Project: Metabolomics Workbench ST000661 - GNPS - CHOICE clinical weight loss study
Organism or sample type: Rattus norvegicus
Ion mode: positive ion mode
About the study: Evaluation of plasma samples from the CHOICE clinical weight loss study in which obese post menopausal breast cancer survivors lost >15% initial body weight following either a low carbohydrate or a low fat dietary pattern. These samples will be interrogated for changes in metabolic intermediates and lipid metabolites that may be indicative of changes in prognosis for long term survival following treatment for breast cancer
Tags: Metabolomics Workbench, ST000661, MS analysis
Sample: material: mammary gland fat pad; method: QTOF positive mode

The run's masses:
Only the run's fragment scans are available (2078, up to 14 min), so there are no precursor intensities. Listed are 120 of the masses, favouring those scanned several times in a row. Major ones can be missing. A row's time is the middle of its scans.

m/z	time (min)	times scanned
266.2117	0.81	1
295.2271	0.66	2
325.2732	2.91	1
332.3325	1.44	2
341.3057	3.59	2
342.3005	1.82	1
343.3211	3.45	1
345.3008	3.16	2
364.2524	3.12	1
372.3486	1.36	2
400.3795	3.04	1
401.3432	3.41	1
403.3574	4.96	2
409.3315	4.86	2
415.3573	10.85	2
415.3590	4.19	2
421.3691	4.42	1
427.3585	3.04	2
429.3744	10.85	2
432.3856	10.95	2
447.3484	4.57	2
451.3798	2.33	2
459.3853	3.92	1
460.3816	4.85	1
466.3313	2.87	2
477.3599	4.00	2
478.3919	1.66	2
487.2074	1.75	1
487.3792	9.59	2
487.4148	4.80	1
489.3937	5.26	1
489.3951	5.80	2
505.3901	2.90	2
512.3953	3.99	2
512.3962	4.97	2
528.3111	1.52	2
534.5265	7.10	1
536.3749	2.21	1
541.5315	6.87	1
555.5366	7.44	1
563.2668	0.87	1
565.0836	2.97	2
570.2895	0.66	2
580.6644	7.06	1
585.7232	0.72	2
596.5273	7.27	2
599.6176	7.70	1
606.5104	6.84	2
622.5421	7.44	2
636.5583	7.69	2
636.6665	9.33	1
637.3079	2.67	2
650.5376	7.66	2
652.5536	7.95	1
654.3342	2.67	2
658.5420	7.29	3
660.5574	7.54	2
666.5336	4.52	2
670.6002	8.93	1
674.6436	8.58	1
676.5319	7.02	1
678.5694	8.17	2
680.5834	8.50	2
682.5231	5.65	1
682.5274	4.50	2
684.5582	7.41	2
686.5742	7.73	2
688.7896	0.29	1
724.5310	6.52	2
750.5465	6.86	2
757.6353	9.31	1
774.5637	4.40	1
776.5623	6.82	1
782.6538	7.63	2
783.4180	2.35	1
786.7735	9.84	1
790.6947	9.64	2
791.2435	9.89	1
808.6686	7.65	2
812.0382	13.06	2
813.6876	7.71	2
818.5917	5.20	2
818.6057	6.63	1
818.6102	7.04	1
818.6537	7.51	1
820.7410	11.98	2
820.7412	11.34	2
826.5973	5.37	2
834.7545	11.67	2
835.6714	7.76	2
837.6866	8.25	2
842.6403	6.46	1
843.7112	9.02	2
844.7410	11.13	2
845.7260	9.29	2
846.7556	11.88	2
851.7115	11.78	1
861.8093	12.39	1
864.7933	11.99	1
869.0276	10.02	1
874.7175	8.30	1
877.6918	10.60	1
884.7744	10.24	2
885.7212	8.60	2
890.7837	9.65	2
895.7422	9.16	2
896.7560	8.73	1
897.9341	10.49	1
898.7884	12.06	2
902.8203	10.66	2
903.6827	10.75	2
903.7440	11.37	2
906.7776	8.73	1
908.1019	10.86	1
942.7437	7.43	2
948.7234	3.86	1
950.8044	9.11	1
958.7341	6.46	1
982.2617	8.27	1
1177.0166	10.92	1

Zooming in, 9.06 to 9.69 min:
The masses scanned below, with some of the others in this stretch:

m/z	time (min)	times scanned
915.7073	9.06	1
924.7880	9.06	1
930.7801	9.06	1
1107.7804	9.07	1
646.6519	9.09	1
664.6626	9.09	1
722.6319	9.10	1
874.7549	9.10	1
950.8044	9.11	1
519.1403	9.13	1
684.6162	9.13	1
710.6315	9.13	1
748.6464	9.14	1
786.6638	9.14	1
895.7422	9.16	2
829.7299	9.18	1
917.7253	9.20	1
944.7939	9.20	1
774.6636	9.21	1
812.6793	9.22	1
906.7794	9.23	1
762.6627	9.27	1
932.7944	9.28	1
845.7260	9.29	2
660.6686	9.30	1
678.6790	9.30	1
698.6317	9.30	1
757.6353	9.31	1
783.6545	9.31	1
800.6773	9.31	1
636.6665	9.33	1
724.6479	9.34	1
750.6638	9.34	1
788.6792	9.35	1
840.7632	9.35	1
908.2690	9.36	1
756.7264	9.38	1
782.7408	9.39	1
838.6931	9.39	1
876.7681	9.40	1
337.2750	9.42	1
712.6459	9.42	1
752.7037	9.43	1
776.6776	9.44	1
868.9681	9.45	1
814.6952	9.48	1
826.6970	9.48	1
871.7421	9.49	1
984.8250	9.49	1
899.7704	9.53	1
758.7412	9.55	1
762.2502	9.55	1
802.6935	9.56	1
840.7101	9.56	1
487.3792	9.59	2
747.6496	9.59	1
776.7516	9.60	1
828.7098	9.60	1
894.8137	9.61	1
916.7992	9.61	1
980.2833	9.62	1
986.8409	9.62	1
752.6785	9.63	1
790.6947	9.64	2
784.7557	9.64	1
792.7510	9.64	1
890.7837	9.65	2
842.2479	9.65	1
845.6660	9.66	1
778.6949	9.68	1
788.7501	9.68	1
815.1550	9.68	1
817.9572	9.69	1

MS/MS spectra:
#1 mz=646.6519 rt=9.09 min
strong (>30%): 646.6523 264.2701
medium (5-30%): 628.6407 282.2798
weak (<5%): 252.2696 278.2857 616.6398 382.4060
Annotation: Composition C43H84NO2+; not identified further. Likely class: Sphingolipids.
Peaks: 252.2696 = C17H34N+; 264.2701 = C18H34N+; 278.2857 = C19H36N+; 282.2798 = C18H36NO+; 616.6398 = C42H82NO+ loss of CH2O; 628.6407 = C43H82NO+ loss of H2O; 646.6523 = C43H84NO2+ (precursor)

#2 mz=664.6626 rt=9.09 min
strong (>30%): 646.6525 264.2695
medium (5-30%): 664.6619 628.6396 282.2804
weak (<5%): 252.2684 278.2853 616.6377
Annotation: Lipid: Cer 18:1;O2/25:0 (C43H85NO3, [M+H]+).
Peaks: 252.2684 = C17H34N+; 264.2695 = C18H34N+; 282.2804 = C18H36NO+; 628.6396 = C43H82NO+ loss of 2 H2O; 646.6525 = C43H84NO2+ loss of H2O; 664.6619 = C43H86NO3+ (precursor)

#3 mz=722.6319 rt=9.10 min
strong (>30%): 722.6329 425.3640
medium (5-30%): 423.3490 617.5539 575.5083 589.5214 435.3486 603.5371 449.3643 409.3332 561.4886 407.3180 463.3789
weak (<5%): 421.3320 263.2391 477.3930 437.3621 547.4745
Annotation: triacylglycerol; TG 41:2; C44H80O6; [M+NH4]+. Sum composition; the individual chains are not resolved.
Peaks: 263.2391 = C18H31O+; 407.3180 = C25H43O4+; 409.3332 = C25H45O4+; 421.3320 = C26H45O4+; 423.3490 = C26H47O4+; 425.3640 = C26H49O4+; 435.3486 = C27H47O4+; 437.3621 = C27H49O4+; 449.3643 = C28H49O4+; 463.3789 = C29H51O4+; 477.3930 = C30H53O4+; 547.4745 = C35H63O4+; 561.4886 = C36H65O4+; 575.5083 = C37H67O4+; 589.5214 = C38H69O4+; 603.5371 = C39H71O4+; 617.5539 = C40H73O4+; 722.6329 = C44H84NO6+ (precursor)

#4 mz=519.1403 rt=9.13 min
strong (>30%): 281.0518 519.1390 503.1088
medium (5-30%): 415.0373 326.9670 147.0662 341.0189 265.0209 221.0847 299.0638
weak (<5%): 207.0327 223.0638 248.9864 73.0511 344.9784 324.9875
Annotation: Likely siloxane background ion.

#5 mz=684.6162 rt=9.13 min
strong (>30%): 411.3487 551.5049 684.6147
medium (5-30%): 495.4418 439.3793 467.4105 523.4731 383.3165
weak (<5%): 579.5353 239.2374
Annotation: [M+NH4]+ of TG 38:0, C41H78O6 (rule-based lipid annotation).
Peaks: 383.3165 = C23H43O4+; 411.3487 = C25H47O4+; 439.3793 = C27H51O4+; 467.4105 = C29H55O4+; 495.4418 = C31H59O4+; 523.4731 = C33H63O4+; 551.5049 = C35H67O4+; 579.5353 = C37H71O4+; 684.6147 = C41H82NO6+ (precursor)

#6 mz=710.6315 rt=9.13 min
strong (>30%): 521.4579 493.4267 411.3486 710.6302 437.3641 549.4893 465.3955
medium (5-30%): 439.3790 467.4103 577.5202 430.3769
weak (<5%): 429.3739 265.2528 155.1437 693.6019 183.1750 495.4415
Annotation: Lipid: TG 40:1 (C43H80O6, [M+NH4]+).
Peaks: 411.3486 = C25H47O4+; 437.3641 = C27H49O4+; 439.3790 = C27H51O4+; 465.3955 = C29H53O4+; 467.4103 = C29H55O4+; 493.4267 = C31H57O4+; 521.4579 = C33H61O4+; 549.4893 = C35H65O4+; 577.5202 = C37H69O4+; 710.6302 = C43H84NO6+ (precursor)

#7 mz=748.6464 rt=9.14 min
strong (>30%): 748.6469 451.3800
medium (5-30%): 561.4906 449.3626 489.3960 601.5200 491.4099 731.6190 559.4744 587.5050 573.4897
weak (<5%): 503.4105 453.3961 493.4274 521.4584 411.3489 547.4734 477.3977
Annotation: Level 3: TG 43:3 | C46H82O6 | [M+NH4]+. Only the total of carbons and double bonds is known.
Peaks: 411.3489 = C25H47O4+; 449.3626 = C28H49O4+; 451.3800 = C28H51O4+; 453.3961 = C28H53O4+; 477.3977 = C30H53O4+; 489.3960 = C31H53O4+; 491.4099 = C31H55O4+; 493.4274 = C31H57O4+; 503.4105 = C32H55O4+; 521.4584 = C33H61O4+; 547.4734 = C35H63O4+; 559.4744 = C36H63O4+; 561.4906 = C36H65O4+; 573.4897 = C37H65O4+; 587.5050 = C38H67O4+; 601.5200 = C39H69O4+; 731.6190 = C46H83O6+ loss of NH3; 748.6469 = C46H86NO6+ (precursor)

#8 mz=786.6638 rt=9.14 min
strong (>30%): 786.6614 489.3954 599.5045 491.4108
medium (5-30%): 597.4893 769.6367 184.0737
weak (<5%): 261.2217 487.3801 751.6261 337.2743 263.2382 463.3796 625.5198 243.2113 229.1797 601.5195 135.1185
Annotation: Lipid: TG 46:5 (C49H84O6, [M+NH4]+). Only the total of carbons and double bonds is known.
Peaks: 261.2217 = C18H29O+; 263.2382 = C18H31O+; 337.2743 = C21H37O3+; 487.3801 = C31H51O4+; 489.3954 = C31H53O4+; 491.4108 = C31H55O4+; 597.4893 = C39H65O4+; 599.5045 = C39H67O4+; 751.6261 = C49H83O5+ loss of H2O + NH3; 769.6367 = C49H85O6+ loss of NH3; 786.6614 = C49H88NO6+ (precursor)

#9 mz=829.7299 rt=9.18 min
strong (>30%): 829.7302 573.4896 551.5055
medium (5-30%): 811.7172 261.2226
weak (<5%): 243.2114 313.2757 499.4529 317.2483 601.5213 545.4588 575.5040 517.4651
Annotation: Likely formula C53H96O6 ([M+H]+, ion C53H97O6+). Likely class: Glycerolipids.
Peaks: 243.2114 = C18H27+; 261.2226 = C18H29O+; 313.2757 = C19H37O3+; 317.2483 = C21H33O2+; 499.4529 = C34H59O2+; 551.5055 = C35H67O4+; 573.4896 = C37H65O4+; 811.7172 = C53H95O5+ loss of H2O; 829.7302 = C53H97O6+ (precursor)

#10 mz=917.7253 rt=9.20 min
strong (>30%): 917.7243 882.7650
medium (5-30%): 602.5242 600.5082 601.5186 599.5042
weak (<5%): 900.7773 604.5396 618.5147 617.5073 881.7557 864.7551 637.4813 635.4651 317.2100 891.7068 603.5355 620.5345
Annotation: Tentative composition C57H98NaO7+. This ion alone may not settle the call.

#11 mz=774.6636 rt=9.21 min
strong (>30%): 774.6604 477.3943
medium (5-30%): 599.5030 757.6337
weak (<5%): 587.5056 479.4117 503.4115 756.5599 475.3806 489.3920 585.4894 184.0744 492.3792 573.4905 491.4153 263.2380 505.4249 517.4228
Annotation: Lipid: TG 45:4 (C48H84O6, [M+NH4]+).
Peaks: 263.2380 = C18H31O+; 475.3806 = C30H51O4+; 477.3943 = C30H53O4+; 479.4117 = C30H55O4+; 503.4115 = C32H55O4+; 505.4249 = C32H57O4+; 573.4905 = C37H65O4+; 585.4894 = C38H65O4+; 587.5056 = C38H67O4+; 599.5030 = C39H67O4+; 757.6337 = C48H85O6+ loss of NH3; 774.6604 = C48H88NO6+ (precursor)

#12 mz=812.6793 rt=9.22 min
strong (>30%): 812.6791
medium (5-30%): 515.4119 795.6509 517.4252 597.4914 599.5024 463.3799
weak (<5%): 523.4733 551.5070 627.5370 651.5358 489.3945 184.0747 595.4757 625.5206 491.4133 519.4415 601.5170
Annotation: Lipid: TG 48:6 (C51H86O6, [M+NH4]+).
Peaks: 463.3799 = C29H51O4+; 489.3945 = C31H53O4+; 515.4119 = C33H55O4+; 517.4252 = C33H57O4+; 519.4415 = C33H59O4+; 523.4733 = C33H63O4+; 551.5070 = C35H67O4+; 595.4757 = C39H63O4+; 597.4914 = C39H65O4+; 599.5024 = C39H67O4+; 625.5206 = C41H69O4+; 627.5370 = C41H71O4+; 651.5358 = C43H71O4+; 795.6509 = C51H87O6+ loss of NH3; 812.6791 = C51H90NO6+ (precursor)

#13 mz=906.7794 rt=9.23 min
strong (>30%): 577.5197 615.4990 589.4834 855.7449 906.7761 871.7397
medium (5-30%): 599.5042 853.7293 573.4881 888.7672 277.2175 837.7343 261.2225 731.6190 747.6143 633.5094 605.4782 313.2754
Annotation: Tentative composition C55H104NO8+.
Peaks: 261.2225 = C18H29O+; 277.2175 = C18H29O2+; 313.2754 = C19H37O3+; 573.4881 = C37H65O4+; 577.5197 = C37H69O4+; 589.4834 = C37H65O5+; 605.4782 = C37H65O6+; 633.5094 = C39H69O6+; 731.6190 = C46H83O6+; 747.6143 = C46H83O7+; 853.7293 = C55H97O6+ loss of 2 H2O + NH3; 871.7397 = C55H99O7+ loss of H2O + NH3; 888.7672 = C55H102NO7+ loss of H2O; 906.7761 = C55H104NO8+ (precursor)

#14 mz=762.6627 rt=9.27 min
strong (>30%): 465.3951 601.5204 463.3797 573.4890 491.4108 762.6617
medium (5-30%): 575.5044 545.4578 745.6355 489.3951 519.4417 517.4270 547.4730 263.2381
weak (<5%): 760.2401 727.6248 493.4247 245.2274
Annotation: Level 3: TG 44:3 | C47H84O6 | [M+NH4]+. Sum composition; the individual chains are not resolved.
Peaks: 263.2381 = C18H31O+; 463.3797 = C29H51O4+; 465.3951 = C29H53O4+; 489.3951 = C31H53O4+; 491.4108 = C31H55O4+; 517.4270 = C33H57O4+; 519.4417 = C33H59O4+; 545.4578 = C35H61O4+; 547.4730 = C35H63O4+; 573.4890 = C37H65O4+; 575.5044 = C37H67O4+; 601.5204 = C39H69O4+; 745.6355 = C47H85O6+ loss of NH3; 762.6617 = C47H88NO6+ (precursor)

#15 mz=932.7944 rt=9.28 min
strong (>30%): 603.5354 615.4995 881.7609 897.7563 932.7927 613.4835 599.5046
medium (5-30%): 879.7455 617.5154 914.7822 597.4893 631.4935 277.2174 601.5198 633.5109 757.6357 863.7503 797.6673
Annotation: Composition C57H106NO8+; not identified further. Likely class: Glycerolipids.
Peaks: 277.2174 = C18H29O2+; 599.5046 = C39H67O4+; 601.5198 = C39H69O4+; 603.5354 = C39H71O4+; 615.4995 = C39H67O5+; 617.5154 = C39H69O5+; 631.4935 = C39H67O6+; 633.5109 = C39H69O6+; 757.6357 = C48H85O6+; 879.7455 = C57H99O6+ loss of 2 H2O + NH3; 897.7563 = C57H101O7+ loss of H2O + NH3; 914.7822 = C57H104NO7+ loss of H2O; 932.7927 = C57H106NO8+ (precursor)

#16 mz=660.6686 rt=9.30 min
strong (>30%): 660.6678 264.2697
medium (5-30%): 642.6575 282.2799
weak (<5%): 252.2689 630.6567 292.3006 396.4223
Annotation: Composition C44H86NO2+; not identified further. Likely class: Sphingolipids.
Peaks: 252.2689 = C17H34N+; 264.2697 = C18H34N+; 282.2799 = C18H36NO+; 292.3006 = C20H38N+; 630.6567 = C43H84NO+ loss of CH2O; 642.6575 = C44H84NO+ loss of H2O; 660.6678 = C44H86NO2+ (precursor)

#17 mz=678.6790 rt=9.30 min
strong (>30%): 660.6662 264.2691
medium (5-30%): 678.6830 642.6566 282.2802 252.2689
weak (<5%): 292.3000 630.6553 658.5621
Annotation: [M+H]+ of Cer 18:1;O2/26:0, C44H87NO3 (rule-based lipid annotation). Double-bond positions are not determined.
Peaks: 252.2689 = C17H34N+; 264.2691 = C18H34N+; 282.2802 = C18H36NO+; 642.6566 = C44H84NO+ loss of 2 H2O; 660.6662 = C44H86NO2+ loss of H2O; 678.6830 = C44H88NO3+ (precursor)

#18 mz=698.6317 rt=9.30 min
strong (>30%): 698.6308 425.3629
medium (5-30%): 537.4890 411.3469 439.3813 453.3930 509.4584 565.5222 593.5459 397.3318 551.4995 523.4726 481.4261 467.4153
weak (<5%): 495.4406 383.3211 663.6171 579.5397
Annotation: Level 3: TG 39:0 | C42H80O6 | [M+NH4]+.
Peaks: 397.3318 = C24H45O4+; 411.3469 = C25H47O4+; 425.3629 = C26H49O4+; 439.3813 = C27H51O4+; 453.3930 = C28H53O4+; 481.4261 = C30H57O4+; 495.4406 = C31H59O4+; 509.4584 = C32H61O4+; 523.4726 = C33H63O4+; 537.4890 = C34H65O4+; 565.5222 = C36H69O4+; 698.6308 = C42H84NO6+ (precursor)

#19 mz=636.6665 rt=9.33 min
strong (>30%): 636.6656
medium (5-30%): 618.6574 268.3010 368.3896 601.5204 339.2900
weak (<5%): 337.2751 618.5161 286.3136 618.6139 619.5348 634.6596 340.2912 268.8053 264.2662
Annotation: Likely formula C42H85NO2 ([M+H]+, ion C42H86NO2+).
Peaks: 268.3010 = C18H38N+; 368.3896 = C24H50NO+; 618.6574 = C42H84NO+ loss of H2O; 636.6656 = C42H86NO2+ (precursor)
Possible structures for C42H85NO2 [M+H]+ (probability): N-[(2S,3R)-3-hydroxyoctadecan-2-yl]tetracosanamide, CCCCCCCCCCCCCCCCCCCCCCCC(=O)NC(C)C(O)CCCCCCCCCCCCCCC 28%; not listed 72%

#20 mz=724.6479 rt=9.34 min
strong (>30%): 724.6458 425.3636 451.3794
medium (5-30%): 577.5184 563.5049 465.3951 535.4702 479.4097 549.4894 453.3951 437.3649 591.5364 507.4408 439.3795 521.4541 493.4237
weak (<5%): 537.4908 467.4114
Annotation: Level 3: TG 41:1 | C44H82O6 | [M+NH4]+. Only the total of carbons and double bonds is known.
Peaks: 425.3636 = C26H49O4+; 437.3649 = C27H49O4+; 439.3795 = C27H51O4+; 451.3794 = C28H51O4+; 453.3951 = C28H53O4+; 465.3951 = C29H53O4+; 467.4114 = C29H55O4+; 479.4097 = C30H55O4+; 507.4408 = C32H59O4+; 537.4908 = C34H65O4+; 549.4894 = C35H65O4+; 563.5049 = C36H67O4+; 577.5184 = C37H69O4+; 591.5364 = C38H71O4+; 724.6458 = C44H86NO6+ (precursor)

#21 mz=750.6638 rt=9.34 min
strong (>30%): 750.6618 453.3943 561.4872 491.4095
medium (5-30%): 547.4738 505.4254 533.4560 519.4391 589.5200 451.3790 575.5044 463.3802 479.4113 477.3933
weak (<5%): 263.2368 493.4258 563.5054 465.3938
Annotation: [M+NH4]+ of TG 43:2, C46H84O6 (rule-based lipid annotation). Sum composition; the individual chains are not resolved.
Peaks: 263.2368 = C18H31O+; 451.3790 = C28H51O4+; 453.3943 = C28H53O4+; 463.3802 = C29H51O4+; 465.3938 = C29H53O4+; 477.3933 = C30H53O4+; 479.4113 = C30H55O4+; 491.4095 = C31H55O4+; 493.4258 = C31H57O4+; 505.4254 = C32H57O4+; 533.4560 = C34H61O4+; 547.4738 = C35H63O4+; 561.4872 = C36H65O4+; 563.5054 = C36H67O4+; 575.5044 = C37H67O4+; 589.5200 = C38H69O4+; 750.6618 = C46H88NO6+ (precursor)

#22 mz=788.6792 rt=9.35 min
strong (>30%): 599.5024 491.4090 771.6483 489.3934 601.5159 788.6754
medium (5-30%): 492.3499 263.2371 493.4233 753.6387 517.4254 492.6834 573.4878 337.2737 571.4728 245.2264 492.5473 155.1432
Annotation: [M+NH4]+ of TG 46:4, C49H86O6 (rule-based lipid annotation).
Peaks: 155.1432 = C10H19O+; 245.2264 = C18H29+; 263.2371 = C18H31O+; 337.2737 = C21H37O3+; 489.3934 = C31H53O4+; 491.4090 = C31H55O4+; 517.4254 = C33H57O4+; 571.4728 = C37H63O4+; 573.4878 = C37H65O4+; 599.5024 = C39H67O4+; 753.6387 = C49H85O5+ loss of H2O + NH3; 771.6483 = C49H87O6+ loss of NH3; 788.6754 = C49H90NO6+ (precursor)

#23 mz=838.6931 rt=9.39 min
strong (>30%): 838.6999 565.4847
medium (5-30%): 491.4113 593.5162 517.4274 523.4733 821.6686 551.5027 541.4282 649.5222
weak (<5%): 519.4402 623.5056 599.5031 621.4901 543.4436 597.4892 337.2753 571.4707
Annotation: Lipid: TG 50:7 (C53H88O6, [M+NH4]+). Only the total of carbons and double bonds is known.
Peaks: 337.2753 = C21H37O3+; 491.4113 = C31H55O4+; 517.4274 = C33H57O4+; 519.4402 = C33H59O4+; 523.4733 = C33H63O4+; 541.4282 = C35H57O4+; 543.4436 = C35H59O4+; 551.5027 = C35H67O4+; 565.4847 = C35H65O5+; 571.4707 = C37H63O4+; 593.5162 = C37H69O5+; 597.4892 = C39H65O4+; 599.5031 = C39H67O4+; 621.4901 = C41H65O4+; 623.5056 = C41H67O4+; 649.5222 = C43H69O4+; 821.6686 = C53H89O6+ loss of NH3; 838.6999 = C53H92NO6+ (precursor)

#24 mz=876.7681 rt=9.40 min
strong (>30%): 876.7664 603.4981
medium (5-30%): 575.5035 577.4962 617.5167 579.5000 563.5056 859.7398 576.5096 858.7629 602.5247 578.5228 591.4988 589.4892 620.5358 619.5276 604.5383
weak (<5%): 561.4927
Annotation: Composition C54H102NO7+; not identified further. Likely class: Glycerolipids.
Peaks: 561.4927 = C36H65O4+; 563.5056 = C36H67O4+; 575.5035 = C37H67O4+; 579.5000 = C36H67O5+; 591.4988 = C37H67O5+; 603.4981 = C38H67O5+; 617.5167 = C39H69O5+; 620.5358 = C39H72O5+•; 859.7398 = C54H99O7+ loss of NH3; 876.7664 = C54H102NO7+ (precursor)

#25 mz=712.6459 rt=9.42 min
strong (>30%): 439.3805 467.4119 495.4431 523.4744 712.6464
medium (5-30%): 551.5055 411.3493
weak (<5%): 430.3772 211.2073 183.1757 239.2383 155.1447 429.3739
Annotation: triacylglycerol; TG 40:0; C43H82O6; [M+NH4]+. Sum composition; the individual chains are not resolved.
Peaks: 411.3493 = C25H47O4+; 439.3805 = C27H51O4+; 467.4119 = C29H55O4+; 495.4431 = C31H59O4+; 523.4744 = C33H63O4+; 551.5055 = C35H67O4+; 712.6464 = C43H86NO6+ (precursor)

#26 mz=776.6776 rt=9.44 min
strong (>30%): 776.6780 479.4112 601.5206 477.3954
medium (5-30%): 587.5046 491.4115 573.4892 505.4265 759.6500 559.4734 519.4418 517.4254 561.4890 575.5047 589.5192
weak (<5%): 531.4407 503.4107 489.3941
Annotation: Lipid: TG 45:3 (C48H86O6, [M+NH4]+). Sum composition; the individual chains are not resolved.
Peaks: 477.3954 = C30H53O4+; 479.4112 = C30H55O4+; 489.3941 = C31H53O4+; 491.4115 = C31H55O4+; 503.4107 = C32H55O4+; 505.4265 = C32H57O4+; 517.4254 = C33H57O4+; 519.4418 = C33H59O4+; 531.4407 = C34H59O4+; 559.4734 = C36H63O4+; 561.4890 = C36H65O4+; 573.4892 = C37H65O4+; 575.5047 = C37H67O4+; 587.5046 = C38H67O4+; 589.5192 = C38H69O4+; 601.5206 = C39H69O4+; 759.6500 = C48H87O6+ loss of NH3; 776.6780 = C48H90NO6+ (precursor)

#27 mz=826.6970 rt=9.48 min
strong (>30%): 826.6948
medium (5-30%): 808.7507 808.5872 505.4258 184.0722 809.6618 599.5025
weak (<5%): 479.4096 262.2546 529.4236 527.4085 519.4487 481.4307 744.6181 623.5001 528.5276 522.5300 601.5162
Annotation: Precursor ion composition C52H92NO6+; no structure assigned.
Peaks: 262.2546 = C18H32N+; 479.4096 = C30H55O4+; 481.4307 = C33H55NO+•; 505.4258 = C32H57O4+; 527.4085 = C34H55O4+; 528.5276 = C37H68O+•; 599.5025 = C39H67O4+; 744.6181 = C46H82NO6+ loss of C6H10; 826.6948 = C52H92NO6+ (precursor)

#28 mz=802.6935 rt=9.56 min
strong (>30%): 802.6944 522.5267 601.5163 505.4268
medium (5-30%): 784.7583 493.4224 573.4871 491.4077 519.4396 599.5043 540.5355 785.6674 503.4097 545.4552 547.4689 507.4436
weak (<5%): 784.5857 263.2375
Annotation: Tentative composition C50H92NO6+.
Peaks: 263.2375 = C18H31O+; 503.4097 = C32H55O4+; 505.4268 = C32H57O4+; 507.4436 = C32H59O4+; 519.4396 = C33H59O4+; 522.5267 = C34H68NO2+; 540.5355 = C34H70NO3+; 545.4552 = C35H61O4+; 573.4871 = C37H65O4+; 599.5043 = C39H67O4+; 785.6674 = C50H89O6+ loss of NH3; 802.6944 = C50H92NO6+ (precursor)

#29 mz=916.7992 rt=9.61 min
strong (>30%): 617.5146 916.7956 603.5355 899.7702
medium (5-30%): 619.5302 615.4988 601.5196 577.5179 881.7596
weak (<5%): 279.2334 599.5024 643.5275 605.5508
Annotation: Likely formula C57H102O7 ([M+NH4]+, ion C57H106NO7+). Likely class: Glycerolipids.
Peaks: 577.5179 = C37H69O4+; 601.5196 = C39H69O4+; 603.5355 = C39H71O4+; 615.4988 = C39H67O5+; 617.5146 = C39H69O5+; 619.5302 = C39H71O5+; 881.7596 = C57H101O6+ loss of H2O + NH3; 899.7702 = C57H103O7+ loss of NH3; 916.7956 = C57H106NO7+ (precursor)

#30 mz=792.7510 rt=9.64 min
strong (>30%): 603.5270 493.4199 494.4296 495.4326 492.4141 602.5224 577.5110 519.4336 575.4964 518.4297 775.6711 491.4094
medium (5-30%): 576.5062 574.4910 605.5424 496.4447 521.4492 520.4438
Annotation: Tentative composition C51H99O5+. What was isolated is the M+1 isotope of that ion.

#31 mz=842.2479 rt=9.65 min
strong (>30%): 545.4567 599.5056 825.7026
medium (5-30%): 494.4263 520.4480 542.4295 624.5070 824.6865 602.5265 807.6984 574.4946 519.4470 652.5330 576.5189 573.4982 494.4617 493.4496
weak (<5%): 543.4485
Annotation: Likely siloxane background ion. A better scan would help confirm this.

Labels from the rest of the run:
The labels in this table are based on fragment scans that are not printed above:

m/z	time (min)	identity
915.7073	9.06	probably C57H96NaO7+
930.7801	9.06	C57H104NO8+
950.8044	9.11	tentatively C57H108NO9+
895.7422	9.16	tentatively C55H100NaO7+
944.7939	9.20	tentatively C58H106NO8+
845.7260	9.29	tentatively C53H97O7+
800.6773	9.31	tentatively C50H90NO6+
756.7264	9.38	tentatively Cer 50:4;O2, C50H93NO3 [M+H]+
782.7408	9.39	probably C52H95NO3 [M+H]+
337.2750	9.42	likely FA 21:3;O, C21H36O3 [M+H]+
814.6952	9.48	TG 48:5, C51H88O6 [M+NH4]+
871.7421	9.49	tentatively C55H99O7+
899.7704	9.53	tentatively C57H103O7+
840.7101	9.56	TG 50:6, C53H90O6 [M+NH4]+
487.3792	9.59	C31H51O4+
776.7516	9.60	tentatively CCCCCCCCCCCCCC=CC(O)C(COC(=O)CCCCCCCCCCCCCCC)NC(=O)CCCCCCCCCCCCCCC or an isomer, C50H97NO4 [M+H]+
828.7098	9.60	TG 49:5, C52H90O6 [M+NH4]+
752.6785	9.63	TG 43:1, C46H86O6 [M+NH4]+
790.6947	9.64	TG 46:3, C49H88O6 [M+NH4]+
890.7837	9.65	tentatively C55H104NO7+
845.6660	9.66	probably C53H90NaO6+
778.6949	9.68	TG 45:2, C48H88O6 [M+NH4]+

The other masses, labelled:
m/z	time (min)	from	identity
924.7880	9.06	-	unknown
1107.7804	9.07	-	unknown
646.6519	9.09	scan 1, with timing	probably [M+H-H2O]+ of the molecule that gives 664.6626 (Cer 18:1;O2/25:0)
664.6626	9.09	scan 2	Cer 18:1;O2/25:0, C43H85NO3 [M+H]+
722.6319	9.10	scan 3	TG 41:2, C44H80O6 [M+NH4]+
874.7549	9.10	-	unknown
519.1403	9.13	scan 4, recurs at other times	probably a siloxane background ion (perhaps background, or a peak's tail)
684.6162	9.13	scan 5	TG 38:0, C41H78O6 [M+NH4]+
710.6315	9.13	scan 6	TG 40:1, C43H80O6 [M+NH4]+
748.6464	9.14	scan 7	TG 43:3, C46H82O6 [M+NH4]+
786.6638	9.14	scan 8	TG 46:5, C49H84O6 [M+NH4]+
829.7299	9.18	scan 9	probably C53H96O6 [M+H]+
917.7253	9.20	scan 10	tentatively C57H98NaO7+
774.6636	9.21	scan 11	TG 45:4, C48H84O6 [M+NH4]+
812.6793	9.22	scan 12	TG 48:6, C51H86O6 [M+NH4]+
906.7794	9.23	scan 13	tentatively C55H104NO8+
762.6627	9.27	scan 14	TG 44:3, C47H84O6 [M+NH4]+
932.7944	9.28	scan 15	C57H106NO8+
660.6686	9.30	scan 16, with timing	probably [M+H-H2O]+ of the molecule that gives 678.6790 (Cer 18:1;O2/26:0)
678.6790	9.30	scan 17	Cer 18:1;O2/26:0, C44H87NO3 [M+H]+
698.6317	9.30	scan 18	TG 39:0, C42H80O6 [M+NH4]+
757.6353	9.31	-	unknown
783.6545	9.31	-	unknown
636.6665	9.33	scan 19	probably C42H85NO2 [M+H]+
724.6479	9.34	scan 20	TG 41:1, C44H82O6 [M+NH4]+
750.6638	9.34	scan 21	TG 43:2, C46H84O6 [M+NH4]+
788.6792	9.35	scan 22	TG 46:4, C49H86O6 [M+NH4]+
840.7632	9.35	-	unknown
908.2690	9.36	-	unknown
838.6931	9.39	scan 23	TG 50:7, C53H88O6 [M+NH4]+
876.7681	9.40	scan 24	C54H102NO7+
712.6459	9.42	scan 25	TG 40:0, C43H82O6 [M+NH4]+
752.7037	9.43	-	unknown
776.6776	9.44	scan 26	TG 45:3, C48H86O6 [M+NH4]+
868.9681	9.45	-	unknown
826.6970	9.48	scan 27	C52H92NO6+
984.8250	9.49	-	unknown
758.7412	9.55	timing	probably [M+H-H2O]+ of the molecule that gives 776.7516 (C50H97NO4)
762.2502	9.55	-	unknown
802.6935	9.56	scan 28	tentatively C50H92NO6+
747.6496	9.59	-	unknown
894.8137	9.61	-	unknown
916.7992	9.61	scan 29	probably C57H102O7 [M+NH4]+
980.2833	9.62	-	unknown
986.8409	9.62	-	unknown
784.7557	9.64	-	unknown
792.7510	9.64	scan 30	perhaps an isotope peak of C51H99O5+
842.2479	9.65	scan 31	probably a siloxane background ion
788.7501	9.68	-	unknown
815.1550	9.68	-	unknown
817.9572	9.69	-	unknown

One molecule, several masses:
- At 9.09 min, 2 masses probably come from one molecule, Cer 18:1;O2/25:0 (C43H85NO3): 664.6626 [M+H]+ and 646.6519 [M+H-H2O]+.
- At 9.30 min, 2 masses probably come from one molecule, Cer 18:1;O2/26:0 (C44H87NO3): 678.6790 [M+H]+ and 660.6686 [M+H-H2O]+.
- At 9.60 min, 2 masses probably come from one molecule, tentatively CCCCCCCCCCCCCC=CC(O)C(COC(=O)CCCCCCCCCCCCCCC)NC(=O)CCCCCCCCCCCCCCC or an isomer (C50H97NO4): 776.7516 [M+H]+ and 758.7412 [M+H-H2O]+.